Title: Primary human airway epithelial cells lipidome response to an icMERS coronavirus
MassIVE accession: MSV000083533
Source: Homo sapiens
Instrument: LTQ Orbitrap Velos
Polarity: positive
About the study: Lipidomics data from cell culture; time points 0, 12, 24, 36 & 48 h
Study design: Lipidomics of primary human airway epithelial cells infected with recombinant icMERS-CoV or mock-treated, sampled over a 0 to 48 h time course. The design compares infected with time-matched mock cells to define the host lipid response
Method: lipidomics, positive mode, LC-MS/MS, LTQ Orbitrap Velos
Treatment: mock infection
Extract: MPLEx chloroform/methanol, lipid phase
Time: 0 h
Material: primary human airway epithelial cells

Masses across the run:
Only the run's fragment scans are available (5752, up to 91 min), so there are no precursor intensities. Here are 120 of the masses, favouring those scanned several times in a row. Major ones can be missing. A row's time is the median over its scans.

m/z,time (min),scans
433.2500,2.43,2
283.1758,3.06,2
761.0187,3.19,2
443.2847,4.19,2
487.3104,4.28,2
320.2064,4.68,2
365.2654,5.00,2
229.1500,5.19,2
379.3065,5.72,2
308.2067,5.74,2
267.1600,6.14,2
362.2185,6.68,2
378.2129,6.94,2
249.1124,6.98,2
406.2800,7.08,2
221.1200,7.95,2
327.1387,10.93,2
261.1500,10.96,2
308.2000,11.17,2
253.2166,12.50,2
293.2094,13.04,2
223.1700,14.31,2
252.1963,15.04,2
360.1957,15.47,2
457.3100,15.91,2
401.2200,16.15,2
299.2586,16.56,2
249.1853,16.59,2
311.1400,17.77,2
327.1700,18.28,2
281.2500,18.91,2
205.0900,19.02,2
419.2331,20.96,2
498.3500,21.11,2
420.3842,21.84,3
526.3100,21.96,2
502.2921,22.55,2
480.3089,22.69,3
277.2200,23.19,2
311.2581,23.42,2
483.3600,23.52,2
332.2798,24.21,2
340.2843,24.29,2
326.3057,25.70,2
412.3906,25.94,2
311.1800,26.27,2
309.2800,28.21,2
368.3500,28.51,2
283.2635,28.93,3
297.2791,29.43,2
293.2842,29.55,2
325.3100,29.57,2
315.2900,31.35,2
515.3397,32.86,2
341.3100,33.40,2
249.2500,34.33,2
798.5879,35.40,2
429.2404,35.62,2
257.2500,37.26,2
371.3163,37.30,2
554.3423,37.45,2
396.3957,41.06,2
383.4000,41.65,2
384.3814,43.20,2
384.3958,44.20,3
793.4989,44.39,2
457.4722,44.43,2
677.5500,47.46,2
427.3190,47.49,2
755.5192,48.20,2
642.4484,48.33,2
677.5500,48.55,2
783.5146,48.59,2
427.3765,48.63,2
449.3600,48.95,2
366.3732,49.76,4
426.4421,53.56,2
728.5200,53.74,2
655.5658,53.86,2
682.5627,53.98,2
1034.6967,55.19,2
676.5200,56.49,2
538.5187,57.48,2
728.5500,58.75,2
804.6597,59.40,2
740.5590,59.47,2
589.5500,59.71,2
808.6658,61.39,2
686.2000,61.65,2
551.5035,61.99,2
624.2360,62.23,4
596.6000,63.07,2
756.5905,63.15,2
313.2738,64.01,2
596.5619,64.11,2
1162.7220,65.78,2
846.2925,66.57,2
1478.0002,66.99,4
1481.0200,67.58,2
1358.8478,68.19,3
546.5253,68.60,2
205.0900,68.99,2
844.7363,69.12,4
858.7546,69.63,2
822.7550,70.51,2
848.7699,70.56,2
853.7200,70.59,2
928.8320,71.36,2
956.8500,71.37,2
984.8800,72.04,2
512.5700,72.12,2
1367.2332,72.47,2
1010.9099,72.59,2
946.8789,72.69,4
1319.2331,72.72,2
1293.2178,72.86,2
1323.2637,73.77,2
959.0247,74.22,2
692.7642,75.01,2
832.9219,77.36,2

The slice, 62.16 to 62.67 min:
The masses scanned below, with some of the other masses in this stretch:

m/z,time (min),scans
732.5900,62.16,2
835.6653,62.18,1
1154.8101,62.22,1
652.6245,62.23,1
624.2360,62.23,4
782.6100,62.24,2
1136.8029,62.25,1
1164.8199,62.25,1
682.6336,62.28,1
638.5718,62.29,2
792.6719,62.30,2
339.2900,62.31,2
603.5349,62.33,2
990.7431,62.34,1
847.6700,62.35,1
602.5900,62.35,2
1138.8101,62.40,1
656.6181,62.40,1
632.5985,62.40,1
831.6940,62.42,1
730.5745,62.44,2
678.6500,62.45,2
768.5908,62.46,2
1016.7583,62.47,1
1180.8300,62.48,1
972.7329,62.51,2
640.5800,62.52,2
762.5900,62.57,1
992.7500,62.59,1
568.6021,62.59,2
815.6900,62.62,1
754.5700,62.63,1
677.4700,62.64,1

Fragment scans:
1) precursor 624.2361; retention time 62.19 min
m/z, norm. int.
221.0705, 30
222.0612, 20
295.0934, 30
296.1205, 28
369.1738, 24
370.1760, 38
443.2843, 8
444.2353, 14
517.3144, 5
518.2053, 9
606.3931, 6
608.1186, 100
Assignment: Reads as siloxane background ion. This scan alone may not settle the call. Estimated probability 0.93.

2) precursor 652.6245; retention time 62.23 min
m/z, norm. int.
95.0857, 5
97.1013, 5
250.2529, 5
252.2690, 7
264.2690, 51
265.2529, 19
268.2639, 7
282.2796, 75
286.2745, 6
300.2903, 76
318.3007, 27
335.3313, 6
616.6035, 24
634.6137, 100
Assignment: A weak lead: Cer 41:1;O3, C41H81NO4, [M+H]+. Estimated probability 0.54.
Peaks:
  95.0857 C7H11+
  97.1013 C7H13+
  250.2529 C17H32N+
  252.2690 C17H34N+
  264.2690 C18H34N+
  265.2529 C18H33O+
  268.2639 C17H34NO+
  282.2796 C18H36NO+
  286.2745 C17H36NO2+
  300.2903 C18H38NO2+
  318.3007 C18H40NO3+
  335.3313 C23H43O+
  616.6035 C41H78NO2+ loss of 2 H2O
  634.6137 C41H80NO3+ loss of H2O

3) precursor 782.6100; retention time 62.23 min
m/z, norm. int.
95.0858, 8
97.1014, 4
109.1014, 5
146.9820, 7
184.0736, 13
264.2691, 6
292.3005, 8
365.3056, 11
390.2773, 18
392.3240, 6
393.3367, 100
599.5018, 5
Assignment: Likely formula C45H84NO7P ([M+H]+, ion C45H85NO7P+). Estimated probability 0.99.
Peaks:
  95.0858 C7H11+
  97.1014 C7H13+
  109.1014 C8H13+
  184.0736 C5H15NO4P+
  264.2691 C18H34N+
  292.3005 C20H38N+
  365.3056 C23H41O3+
  390.2773 C20H41NO4P+
  393.3367 C25H45O3+
  599.5018 C39H67O4+

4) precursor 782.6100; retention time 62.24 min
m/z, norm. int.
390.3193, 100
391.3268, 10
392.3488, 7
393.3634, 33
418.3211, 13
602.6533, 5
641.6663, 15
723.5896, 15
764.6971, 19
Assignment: Ion formula probably C45H85NO7P+.

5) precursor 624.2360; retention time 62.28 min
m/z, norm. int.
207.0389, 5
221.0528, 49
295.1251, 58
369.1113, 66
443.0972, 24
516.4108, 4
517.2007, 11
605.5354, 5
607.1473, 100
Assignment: Reads as siloxane background ion. This scan alone may not settle the call. Estimated probability 0.93.

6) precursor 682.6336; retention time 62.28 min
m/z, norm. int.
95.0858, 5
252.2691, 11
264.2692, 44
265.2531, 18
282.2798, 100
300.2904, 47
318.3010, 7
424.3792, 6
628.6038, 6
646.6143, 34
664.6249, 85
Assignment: A weak lead: Cer 42:1;O4, C42H83NO5, [M+H]+. Estimated probability 0.55.
Peaks:
  95.0858 C7H11+
  252.2691 C17H34N+
  264.2692 C18H34N+
  265.2531 C18H33O+
  282.2798 C18H36NO+
  300.2904 C18H38NO2+
  318.3010 C18H40NO3+
  424.3792 C26H50NO3+
  628.6038 C42H78NO2+ loss of 3 H2O
  646.6143 C42H80NO3+ loss of 2 H2O
  664.6249 C42H82NO4+ loss of H2O

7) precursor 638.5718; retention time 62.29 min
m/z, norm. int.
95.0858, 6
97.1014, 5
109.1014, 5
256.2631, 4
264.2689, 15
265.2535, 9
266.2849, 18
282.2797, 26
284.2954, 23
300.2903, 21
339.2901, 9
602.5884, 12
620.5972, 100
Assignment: Ion formula C39H76NO5+; adduct and structure open.

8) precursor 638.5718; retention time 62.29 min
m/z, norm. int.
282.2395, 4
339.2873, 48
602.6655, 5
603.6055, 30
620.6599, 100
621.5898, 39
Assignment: Ion formula probably C39H76NO5+. Some main peaks are unassigned, so the spectrum may be mixed.

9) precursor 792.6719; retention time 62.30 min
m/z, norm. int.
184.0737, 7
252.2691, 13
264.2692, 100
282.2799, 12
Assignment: Probably HexCer 42:2;O2, C48H91NO8, as [M+H-H2O]+. Estimated probability 0.81.
Peaks:
  252.2691 C17H34N+
  264.2692 C18H34N+
  282.2799 C18H36NO+

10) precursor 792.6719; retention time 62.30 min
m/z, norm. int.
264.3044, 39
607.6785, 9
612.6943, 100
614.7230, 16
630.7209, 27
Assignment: Ion formula C48H90NO7+; adduct and structure open. This scan alone may not settle the call. Some main peaks are unassigned, so the spectrum may be mixed.

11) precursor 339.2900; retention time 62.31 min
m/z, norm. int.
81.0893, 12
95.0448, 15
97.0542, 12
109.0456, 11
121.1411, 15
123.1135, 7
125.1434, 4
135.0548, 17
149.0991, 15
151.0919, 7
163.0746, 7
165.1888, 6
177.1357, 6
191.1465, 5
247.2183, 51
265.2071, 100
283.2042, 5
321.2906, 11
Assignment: Ion formula C21H39O3+; adduct and structure open. This scan alone may not settle the call. Some main peaks are unassigned, so the spectrum may be mixed.

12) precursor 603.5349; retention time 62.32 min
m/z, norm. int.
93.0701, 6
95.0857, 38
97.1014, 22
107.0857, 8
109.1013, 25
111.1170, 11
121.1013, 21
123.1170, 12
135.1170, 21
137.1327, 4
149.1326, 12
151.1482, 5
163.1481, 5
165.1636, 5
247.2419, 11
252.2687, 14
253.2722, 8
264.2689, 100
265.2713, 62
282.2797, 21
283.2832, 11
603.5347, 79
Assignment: Ion formula probably C39H71O4+. This scan alone may not settle the call.

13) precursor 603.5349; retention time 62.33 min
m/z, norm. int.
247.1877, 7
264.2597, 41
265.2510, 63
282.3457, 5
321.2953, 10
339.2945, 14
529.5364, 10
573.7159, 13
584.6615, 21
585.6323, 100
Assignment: Ion formula probably C39H71O4+. Some main peaks are unassigned, so the spectrum may be mixed.

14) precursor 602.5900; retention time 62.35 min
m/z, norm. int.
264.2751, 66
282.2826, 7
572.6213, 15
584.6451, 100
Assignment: Ion formula C40H76NO2+; adduct and structure open. This scan alone may not settle the call. Some main peaks are unassigned, so the spectrum may be mixed.

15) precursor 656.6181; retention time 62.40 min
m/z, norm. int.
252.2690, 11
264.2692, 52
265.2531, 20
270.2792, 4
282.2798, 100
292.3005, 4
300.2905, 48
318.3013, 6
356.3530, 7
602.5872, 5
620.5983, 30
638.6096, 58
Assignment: A weak lead: Cer 40:0;O4, C40H81NO5, [M+H]+. Estimated probability 0.55.
Peaks:
  252.2690 C17H34N+
  264.2692 C18H34N+
  265.2531 C18H33O+
  270.2792 C17H36NO+
  282.2798 C18H36NO+
  292.3005 C20H38N+
  300.2905 C18H38NO2+
  318.3013 C18H40NO3+
  356.3530 C22H46NO2+
  602.5872 C40H76NO2+ loss of 3 H2O
  620.5983 C40H78NO3+ loss of 2 H2O
  638.6096 C40H80NO4+ loss of H2O

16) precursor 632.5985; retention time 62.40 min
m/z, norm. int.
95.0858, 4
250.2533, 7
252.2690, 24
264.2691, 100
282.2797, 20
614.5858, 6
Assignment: The fragments point to ceramide: Cer 18:1;O2/23:2, C41H77NO3, [M+H]+.
Peaks:
  95.0858 C7H11+
  250.2533 C17H32N+
  252.2690 C17H34N+
  264.2691 C18H34N+
  282.2797 C18H36NO+
  614.5858 C41H76NO2+ loss of H2O

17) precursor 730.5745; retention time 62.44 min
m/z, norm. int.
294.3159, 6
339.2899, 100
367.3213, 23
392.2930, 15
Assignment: Ion formula C41H81NO7P+; adduct and structure open. Estimated probability 0.99. Class: Glycerophospholipids.
Peaks:
  294.3159 C20H40N+
  339.2899 C21H39O3+
  367.3213 C23H43O3+
  392.2930 C20H43NO4P+

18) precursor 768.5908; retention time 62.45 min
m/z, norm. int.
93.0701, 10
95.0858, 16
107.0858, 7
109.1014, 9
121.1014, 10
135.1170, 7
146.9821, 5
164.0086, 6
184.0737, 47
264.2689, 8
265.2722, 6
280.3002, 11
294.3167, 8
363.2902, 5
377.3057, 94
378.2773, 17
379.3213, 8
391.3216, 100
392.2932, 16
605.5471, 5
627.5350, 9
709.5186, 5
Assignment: Ion formula C44H83NO7P+; adduct and structure open. Estimated probability 0.98.
Peaks:
  93.0701 C7H9+
  95.0858 C7H11+
  107.0858 C8H11+
  109.1014 C8H13+
  121.1014 C9H13+
  135.1170 C10H15+
  184.0737 C5H15NO4P+
  264.2689 C18H34N+
  280.3002 C19H38N+
  294.3167 C20H40N+
  363.2902 C23H39O3+
  377.3057 C24H41O3+
  378.2773 C19H41NO4P+
  379.3213 C24H43O3+
  391.3216 C25H43O3+
  627.5350 C41H71O4+
  709.5186 C41H74O7P+ loss of C3H9N

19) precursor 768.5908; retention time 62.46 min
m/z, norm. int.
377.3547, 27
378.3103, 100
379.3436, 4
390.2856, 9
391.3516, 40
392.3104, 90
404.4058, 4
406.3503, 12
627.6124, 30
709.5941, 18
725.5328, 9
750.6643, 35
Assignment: Ion formula probably C44H83NO7P+.

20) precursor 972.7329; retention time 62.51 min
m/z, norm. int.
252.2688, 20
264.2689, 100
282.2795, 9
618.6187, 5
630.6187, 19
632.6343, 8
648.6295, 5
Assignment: Likely formula C54H101NO13 ([M+H]+, ion C54H102NO13+). Estimated probability 0.99.
Peaks:
  252.2688 C17H34N+
  264.2689 C18H34N+
  282.2795 C18H36NO+
  618.6187 C41H80NO2+
  630.6187 C42H80NO2+
  632.6343 C42H82NO2+
  648.6295 C42H82NO3+

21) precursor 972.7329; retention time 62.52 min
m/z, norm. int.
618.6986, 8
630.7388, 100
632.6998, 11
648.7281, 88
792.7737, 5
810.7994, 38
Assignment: Ion formula C54H102NO13+; adduct and structure open. This scan alone may not settle the call.

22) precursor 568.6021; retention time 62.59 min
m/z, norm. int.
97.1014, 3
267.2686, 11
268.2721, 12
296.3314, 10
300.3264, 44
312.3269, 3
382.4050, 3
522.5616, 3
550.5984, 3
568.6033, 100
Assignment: Candidate ion formulas, none certain: C37H78NO2+, score 0.55. Top candidate: [M+H]+ of C37H77NO2. Under C37H78NO2+: peaks explained: 522.5616 C35H72NO+, 382.4050 C25H52NO+, 312.3269 C20H42NO+, 300.3264 C19H42NO+, 296.3314 C20H42N+, 267.2686 C18H35O+, 97.1014 C7H13+.

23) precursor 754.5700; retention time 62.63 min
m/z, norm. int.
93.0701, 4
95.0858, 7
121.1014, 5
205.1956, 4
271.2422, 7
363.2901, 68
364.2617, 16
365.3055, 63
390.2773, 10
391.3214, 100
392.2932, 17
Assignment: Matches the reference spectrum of PE O-38:4: C43H80NO7P, ion [M+H]+. Sum composition; the individual chains are not resolved.
Peaks:
  93.0701 C7H9+
  95.0858 C7H11+
  121.1014 C9H13+
  205.1956 C15H25+
  271.2422 C20H31+
  363.2901 C23H39O3+
  364.2617 C18H39NO4P+
  365.3055 C23H41O3+
  391.3214 C25H43O3+

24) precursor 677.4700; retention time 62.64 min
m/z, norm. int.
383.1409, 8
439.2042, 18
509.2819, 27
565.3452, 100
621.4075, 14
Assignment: Ion formula probably C43H66O4P+. Estimated probability 0.52.
Peaks:
  383.1409 C22H24O4P+
  439.2042 C26H32O4P+
  509.2819 C31H42O4P+
  565.3452 C35H50O4P+
  621.4075 C39H58O4P+ loss of C4H8

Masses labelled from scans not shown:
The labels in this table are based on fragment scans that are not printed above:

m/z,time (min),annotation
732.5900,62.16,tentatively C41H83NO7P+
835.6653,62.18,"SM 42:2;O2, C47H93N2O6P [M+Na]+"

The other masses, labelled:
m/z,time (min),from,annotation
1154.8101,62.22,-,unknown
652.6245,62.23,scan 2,"tentatively Cer 41:1;O3, C41H81NO4 [M+H]+"
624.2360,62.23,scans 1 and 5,probably a siloxane background ion
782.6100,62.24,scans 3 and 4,probably C45H84NO7P [M+H]+
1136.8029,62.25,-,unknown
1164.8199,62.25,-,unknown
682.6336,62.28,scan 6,"tentatively Cer 42:1;O4, C42H83NO5 [M+H]+"
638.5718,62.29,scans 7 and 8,probably C39H76NO5+
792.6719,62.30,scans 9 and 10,"likely HexCer 42:2;O2, C48H91NO8 [M+H-H2O]+"
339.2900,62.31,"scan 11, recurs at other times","probably C21H39O3+ (the spectrum may be mixed) (perhaps background, or a peak's tail)"
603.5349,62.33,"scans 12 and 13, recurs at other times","tentatively C39H71O4+ (perhaps background, or a peak's tail)"
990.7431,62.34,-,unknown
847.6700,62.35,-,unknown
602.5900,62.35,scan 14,probably C40H76NO2+ (the spectrum may be mixed)
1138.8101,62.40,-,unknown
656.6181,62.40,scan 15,"tentatively Cer 40:0;O4, C40H81NO5 [M+H]+"
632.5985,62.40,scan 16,"Cer 18:1;O2/23:2, C41H77NO3 [M+H]+"
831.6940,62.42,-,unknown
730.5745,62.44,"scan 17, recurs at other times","C41H81NO7P+ (perhaps background, or a peak's tail)"
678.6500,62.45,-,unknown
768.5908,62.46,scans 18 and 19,C44H83NO7P+
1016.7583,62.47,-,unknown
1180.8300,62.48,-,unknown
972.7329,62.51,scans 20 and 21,probably C54H101NO13 [M+H]+
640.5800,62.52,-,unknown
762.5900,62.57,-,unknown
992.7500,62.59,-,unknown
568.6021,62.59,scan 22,unknown
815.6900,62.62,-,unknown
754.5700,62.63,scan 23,"putatively PE O-38:4, C43H80NO7P [M+H]+"
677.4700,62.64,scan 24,tentatively C43H66O4P+